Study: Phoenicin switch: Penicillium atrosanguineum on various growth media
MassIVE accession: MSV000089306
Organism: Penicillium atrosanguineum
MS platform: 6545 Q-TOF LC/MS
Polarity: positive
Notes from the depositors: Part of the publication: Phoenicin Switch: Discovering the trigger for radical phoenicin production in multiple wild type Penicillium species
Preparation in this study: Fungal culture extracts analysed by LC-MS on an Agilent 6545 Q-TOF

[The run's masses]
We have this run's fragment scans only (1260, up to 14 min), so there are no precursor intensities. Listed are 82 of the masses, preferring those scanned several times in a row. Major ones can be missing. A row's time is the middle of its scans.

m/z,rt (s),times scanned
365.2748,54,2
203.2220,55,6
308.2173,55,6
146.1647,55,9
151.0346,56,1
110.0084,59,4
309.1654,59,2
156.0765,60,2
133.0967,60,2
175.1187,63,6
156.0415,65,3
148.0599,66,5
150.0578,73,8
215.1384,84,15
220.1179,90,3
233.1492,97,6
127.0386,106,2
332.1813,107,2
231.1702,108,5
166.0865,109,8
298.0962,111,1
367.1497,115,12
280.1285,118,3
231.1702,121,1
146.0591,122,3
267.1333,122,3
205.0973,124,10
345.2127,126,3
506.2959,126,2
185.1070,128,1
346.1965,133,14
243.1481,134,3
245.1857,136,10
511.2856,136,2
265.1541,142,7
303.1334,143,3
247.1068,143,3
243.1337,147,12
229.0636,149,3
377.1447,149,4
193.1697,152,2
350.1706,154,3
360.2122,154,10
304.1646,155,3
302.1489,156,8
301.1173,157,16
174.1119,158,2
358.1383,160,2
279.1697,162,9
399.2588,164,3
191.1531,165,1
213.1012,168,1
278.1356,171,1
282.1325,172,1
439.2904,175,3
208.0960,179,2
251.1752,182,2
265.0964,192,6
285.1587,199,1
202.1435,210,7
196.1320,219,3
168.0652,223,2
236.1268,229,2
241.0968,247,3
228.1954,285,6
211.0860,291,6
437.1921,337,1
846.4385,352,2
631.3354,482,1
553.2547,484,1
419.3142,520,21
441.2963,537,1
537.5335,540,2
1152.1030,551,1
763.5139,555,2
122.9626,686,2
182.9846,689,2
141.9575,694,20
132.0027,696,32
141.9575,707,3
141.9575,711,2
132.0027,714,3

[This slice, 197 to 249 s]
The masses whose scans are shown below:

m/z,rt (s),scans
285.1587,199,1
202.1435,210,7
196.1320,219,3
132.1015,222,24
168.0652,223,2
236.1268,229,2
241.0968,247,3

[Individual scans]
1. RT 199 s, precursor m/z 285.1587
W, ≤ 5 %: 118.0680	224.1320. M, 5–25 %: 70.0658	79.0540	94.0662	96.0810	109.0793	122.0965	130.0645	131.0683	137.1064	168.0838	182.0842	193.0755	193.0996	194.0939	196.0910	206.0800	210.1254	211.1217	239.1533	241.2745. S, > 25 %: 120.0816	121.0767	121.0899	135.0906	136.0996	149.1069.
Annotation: Likely formula C17H20N2O2 ([M+H]+, ion C17H21N2O2+).
Peaks:
239.1533: C16H19N2+ loss of CH2O2
211.1217: C14H15N2+ loss of C3H6O2
182.0842: C12H10N2+•
149.1069: C9H13N2+
137.1064: C8H13N2+
136.0996: C8H12N2+•
135.0906: C8H11N2+
130.0645: C9H8N+
122.0965: C8H12N+
121.0767: C7H9N2+
120.0816: C8H10N+
96.0810: C6H10N+
79.0540: C6H7+
70.0658: C4H8N+

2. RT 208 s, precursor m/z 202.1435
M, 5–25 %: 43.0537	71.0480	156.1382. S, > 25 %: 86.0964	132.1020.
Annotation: Likely formula C10H19NO3 ([M+H]+, ion C10H20NO3+). Class: Carboxylic acids and derivatives.
Peaks:
156.1382: C9H18NO+ loss of CH2O2
132.1020: C6H14NO2+ loss of C4H6O
86.0964: C5H12N+
43.0537: C3H7+

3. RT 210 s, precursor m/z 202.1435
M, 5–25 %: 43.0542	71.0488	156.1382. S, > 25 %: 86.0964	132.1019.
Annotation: Likely formula C10H19NO3 ([M+H]+, ion C10H20NO3+). Class: Carboxylic acids and derivatives.
Peaks:
156.1382: C9H18NO+ loss of CH2O2
132.1019: C6H14NO2+ loss of C4H6O
86.0964: C5H12N+
71.0488: C4H7O+
43.0542: C3H7+

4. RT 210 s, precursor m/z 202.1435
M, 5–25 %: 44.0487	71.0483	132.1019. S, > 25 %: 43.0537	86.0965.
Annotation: Ion formula C10H20NO3+; adduct and structure open. Class: Carboxylic acids and derivatives.
Peaks:
132.1019: C6H14NO2+ loss of C4H6O
86.0965: C5H12N+
71.0483: C4H7O+
44.0487: C2H6N+
43.0537: C3H7+

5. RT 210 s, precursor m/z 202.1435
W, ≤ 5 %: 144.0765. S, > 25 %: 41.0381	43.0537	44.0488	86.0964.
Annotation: Likely formula C10H19NO3 ([M+H]+, ion C10H20NO3+).
Peaks:
86.0964: C5H12N+
44.0488: C2H6N+
43.0537: C3H7+
41.0381: C3H5+
Chance of each structure for C10H19NO3 [M+H]+:
4-methyl-2-(2-methylpropanoylamino)pentanoic acid, CC(C)CC(NC(=O)C(C)C)C(=O)O (in silico) (0.14)
something else (0.86)

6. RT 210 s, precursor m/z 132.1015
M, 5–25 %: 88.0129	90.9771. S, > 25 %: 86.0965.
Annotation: Likely formula C6H13NO2 ([M+H]+, ion C6H14NO2+).
Peaks:
86.0965: C5H12N+ loss of CH2O2
Chance of each structure for C6H13NO2 [M+H]+:
Leucine, CC(C)CC(N)C(=O)O (0.34)
Isoleucine, CCC(C)C(N)C(=O)O (0.04)
something else (0.62)

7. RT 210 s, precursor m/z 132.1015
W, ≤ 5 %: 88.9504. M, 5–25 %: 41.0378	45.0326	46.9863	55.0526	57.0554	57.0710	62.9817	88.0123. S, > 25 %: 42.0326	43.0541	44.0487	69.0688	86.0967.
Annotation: Likely formula C6H13NO2 ([M+H]+, ion C6H14NO2+). Class: Carboxylic acids and derivatives.
Peaks:
86.0967: C5H12N+ loss of CH2O2
69.0688: C5H9+ loss of CH5NO2
45.0326: C2H5O+ loss of C4H9NO
44.0487: C2H6N+ loss of C4H8O2
43.0541: C3H7+ loss of C3H7NO2
41.0378: C3H5+ loss of C3H9NO2
Chance of each structure for C6H13NO2 [M+H]+:
Leucine, CC(C)CC(N)C(=O)O (0.27)
Isoleucine, CCC(C)C(N)C(=O)O (0.10)
something else (0.63)

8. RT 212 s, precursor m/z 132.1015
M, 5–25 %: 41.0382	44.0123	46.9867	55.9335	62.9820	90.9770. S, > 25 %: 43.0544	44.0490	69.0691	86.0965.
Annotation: Ion formula C6H14NO2+; adduct and structure open. Class: Carboxylic acids and derivatives.
Peaks:
86.0965: C5H12N+ loss of CH2O2
69.0691: C5H9+ loss of CH5NO2
44.0490: C2H6N+ loss of C4H8O2
44.0123: CH2NO+ loss of C5H12O
43.0544: C3H7+ loss of C3H7NO2
41.0382: C3H5+ loss of C3H9NO2

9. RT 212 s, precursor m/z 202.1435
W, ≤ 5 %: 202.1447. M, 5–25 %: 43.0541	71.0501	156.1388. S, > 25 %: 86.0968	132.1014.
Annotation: Likely formula C10H19NO3 ([M+H]+, ion C10H20NO3+). Class: Carboxylic acids and derivatives.
Peaks:
202.1447: precursor
156.1388: C9H18NO+ loss of CH2O2
132.1014: C6H14NO2+ loss of C4H6O
86.0968: C5H12N+
71.0501: C4H7O+
43.0541: C3H7+

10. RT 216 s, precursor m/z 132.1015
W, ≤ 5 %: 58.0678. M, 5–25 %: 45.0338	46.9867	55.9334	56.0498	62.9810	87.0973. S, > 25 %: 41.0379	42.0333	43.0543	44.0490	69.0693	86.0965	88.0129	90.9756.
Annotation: Ion formula C6H14NO2+; adduct and structure open.
Peaks:
86.0965: C5H12N+ loss of CH2O2
69.0693: C5H9+ loss of CH5NO2
56.0498: C3H6N+ loss of C3H8O2
45.0338: C2H5O+ loss of C4H9NO
44.0490: C2H6N+ loss of C4H8O2
43.0543: C3H7+ loss of C3H7NO2
42.0333: C2H4N+ loss of C4H10O2
41.0379: C3H5+ loss of C3H9NO2

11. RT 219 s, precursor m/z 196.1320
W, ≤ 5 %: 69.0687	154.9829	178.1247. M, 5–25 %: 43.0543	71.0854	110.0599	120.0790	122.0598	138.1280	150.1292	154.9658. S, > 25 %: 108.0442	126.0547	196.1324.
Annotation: Ion formula C11H18NO2+; adduct and structure open.
Peaks:
196.1324: precursor
138.1280: C9H16N+ loss of C2H2O2
126.0547: C6H8NO2+ loss of C5H10
122.0598: C7H8NO+ loss of C4H10O
110.0599: C6H8NO+ loss of C5H10O
108.0442: C6H6NO+ loss of C5H12O
71.0854: C5H11+
43.0543: C3H7+

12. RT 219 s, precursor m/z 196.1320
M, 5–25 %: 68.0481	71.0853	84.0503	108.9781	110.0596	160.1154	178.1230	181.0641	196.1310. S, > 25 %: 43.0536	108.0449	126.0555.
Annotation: Ion formula C11H18NO2+; adduct and structure open.
Peaks:
196.1310: precursor
178.1230: C11H16NO+ loss of H2O
126.0555: C6H8NO2+ loss of C5H10
110.0596: C6H8NO+ loss of C5H10O
108.0449: C6H6NO+ loss of C5H12O
71.0853: C5H11+
43.0536: C3H7+

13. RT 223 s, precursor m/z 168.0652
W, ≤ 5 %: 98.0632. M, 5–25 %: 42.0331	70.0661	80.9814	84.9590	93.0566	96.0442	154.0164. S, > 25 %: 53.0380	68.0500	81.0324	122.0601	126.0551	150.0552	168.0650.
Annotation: Likely formula C8H9NO3 ([M+H]+, ion C8H10NO3+).
Peaks:
168.0650: precursor
150.0552: C8H8NO2+ loss of H2O
126.0551: C6H8NO2+ loss of C2H2O
122.0601: C7H8NO+ loss of CH2O2
96.0442: C5H6NO+ loss of C3H4O2
93.0566: C6H7N+•
81.0324: C5H5O+ loss of C3H5NO2
70.0661: C4H8N+ loss of C4H2O3
68.0500: C4H6N+
53.0380: C4H5+
42.0331: C2H4N+
Chance of each structure for C8H9NO3 [M+H]+:
2-acetyl-3-hydroxy-1-methylpyridin-4-one, CC(=O)c1c(O)c(=O)ccn1C (0.06)
Pyridoxal, Cc1ncc(CO)c(C=O)c1O (0.05)
something else (0.89)

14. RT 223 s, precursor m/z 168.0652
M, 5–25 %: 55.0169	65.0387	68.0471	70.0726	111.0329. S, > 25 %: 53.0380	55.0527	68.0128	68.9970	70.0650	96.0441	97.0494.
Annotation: Likely formula C8H9NO3 ([M+H]+, ion C8H10NO3+).
Peaks:
96.0441: C5H6NO+ loss of C3H4O2
70.0650: C4H8N+ loss of C4H2O3
68.9970: C3HO2+ loss of C5H9NO
68.0128: C3H2NO+
65.0387: C5H5+
55.0169: C3H3O+
53.0380: C4H5+
Chance of each structure for C8H9NO3 [M+H]+:
4-methoxy-5-(methylamino)cyclohexa-3,5-diene-1,2-dione, CNC1=CC(=O)C(=O)C=C1OC (0.07)
CN(C)C1=CC(=O)C(=O)C=C1O (in silico) (0.04)
5-acetyl-1-methylpyridine-2,4-dione, CC(=O)C1=CN(C)C(=O)CC1=O (0.03)
4-(dimethylaminomethylidene)-5-oxofuran-2-carbaldehyde, CN(C)C=C1C=C(C=O)OC1=O (0.03)
something else (0.83)

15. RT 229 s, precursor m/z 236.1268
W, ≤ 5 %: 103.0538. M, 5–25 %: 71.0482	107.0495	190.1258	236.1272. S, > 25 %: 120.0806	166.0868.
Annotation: [M+H]+ of Phe-C4:0 (C13H17NO3); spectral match. CCCC(=O)NC(Cc1ccccc1)C(=O)O.
Peaks:
236.1272: precursor
166.0868: C9H12NO2+ loss of C4H6O
120.0806: C8H10N+ phenylalanine immonium
107.0495: C7H7O+
103.0538: C8H7+
71.0482: C4H7O+

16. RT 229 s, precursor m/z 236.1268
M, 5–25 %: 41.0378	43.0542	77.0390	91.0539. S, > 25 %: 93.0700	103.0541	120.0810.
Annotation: Likely formula C13H17NO3 ([M+H]+, ion C13H18NO3+). Class: Carboxylic acids and derivatives.
Peaks:
120.0810: C8H10N+
103.0541: C8H7+
93.0700: C7H9+
91.0539: C7H7+
77.0390: C6H5+
43.0542: C3H7+
41.0378: C3H5+
Chance of each structure for C13H17NO3 [M+H]+:
2-(2-methylpropanoylamino)-3-phenylpropanoic acid, CC(C)C(=O)NC(Cc1ccccc1)C(=O)O (0.47)
Phe-C4:0, CCCC(=O)NC(Cc1ccccc1)C(=O)O (0.03)
something else (0.50)

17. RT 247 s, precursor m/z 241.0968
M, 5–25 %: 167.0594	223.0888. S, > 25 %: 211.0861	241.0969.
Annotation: Likely formula C14H12N2O2 ([M+H]+, ion C14H13N2O2+).
Peaks:
241.0969: precursor
211.0861: C13H11N2O+ loss of CH2O
167.0594: C11H7N2+ loss of C3H6O2
Chance of each structure for C14H12N2O2 [M+H]+:
3-hydroxy-1-(9H-pyrido[3,4-b]indol-1-yl)propan-1-one, O=C(CCO)c1nccc2c1[nH]c1ccccc12 (in silico) (0.14)
something else (0.86)

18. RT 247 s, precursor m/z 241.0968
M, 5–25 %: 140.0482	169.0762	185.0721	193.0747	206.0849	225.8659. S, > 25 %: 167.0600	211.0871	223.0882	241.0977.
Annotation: Likely formula C14H12N2O2 ([M+H]+, ion C14H13N2O2+).
Peaks:
241.0977: precursor
211.0871: C13H11N2O+ loss of CH2O
193.0747: C13H9N2+ loss of CH4O2
185.0721: C11H9N2O+ loss of C3H4O
169.0762: C11H9N2+ loss of C3H4O2
167.0600: C11H7N2+ loss of C3H6O2
Chance of each structure for C14H12N2O2 [M+H]+:
3-hydroxy-1-(9H-pyrido[3,4-b]indol-1-yl)propan-1-one, O=C(CCO)c1nccc2c1[nH]c1ccccc12 (in silico) (0.19)
something else (0.81)

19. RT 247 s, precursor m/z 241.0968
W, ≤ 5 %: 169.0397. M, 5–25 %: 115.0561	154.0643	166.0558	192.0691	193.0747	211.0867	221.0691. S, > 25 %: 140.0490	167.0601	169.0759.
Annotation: Likely formula C14H12N2O2 ([M+H]+, ion C14H13N2O2+).
Peaks:
211.0867: C13H11N2O+ loss of CH2O
193.0747: C13H9N2+ loss of CH4O2
192.0691: C13H8N2+•
169.0759: C11H9N2+ loss of C3H4O2
167.0601: C11H7N2+ loss of C3H6O2
154.0643: C11H8N+ loss of C3H5NO2
140.0490: C10H6N+
Chance of each structure for C14H12N2O2 [M+H]+:
3-hydroxy-1-(9H-pyrido[3,4-b]indol-1-yl)propan-1-one, O=C(CCO)c1nccc2c1[nH]c1ccccc12 (in silico) (0.15)
something else (0.85)

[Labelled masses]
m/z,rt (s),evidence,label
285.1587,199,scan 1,probably C17H20N2O2 [M+H]+
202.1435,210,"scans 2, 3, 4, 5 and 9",probably C10H19NO3 [M+H]+
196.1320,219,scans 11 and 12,C11H18NO2+
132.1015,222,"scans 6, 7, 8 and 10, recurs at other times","probably C6H13NO2 [M+H]+ (perhaps background, or a peak's tail)"
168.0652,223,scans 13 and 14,probably C8H9NO3 [M+H]+
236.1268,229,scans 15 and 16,"putatively Phe-C4:0, C13H17NO3 [M+H]+"
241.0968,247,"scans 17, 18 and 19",probably C14H12N2O2 [M+H]+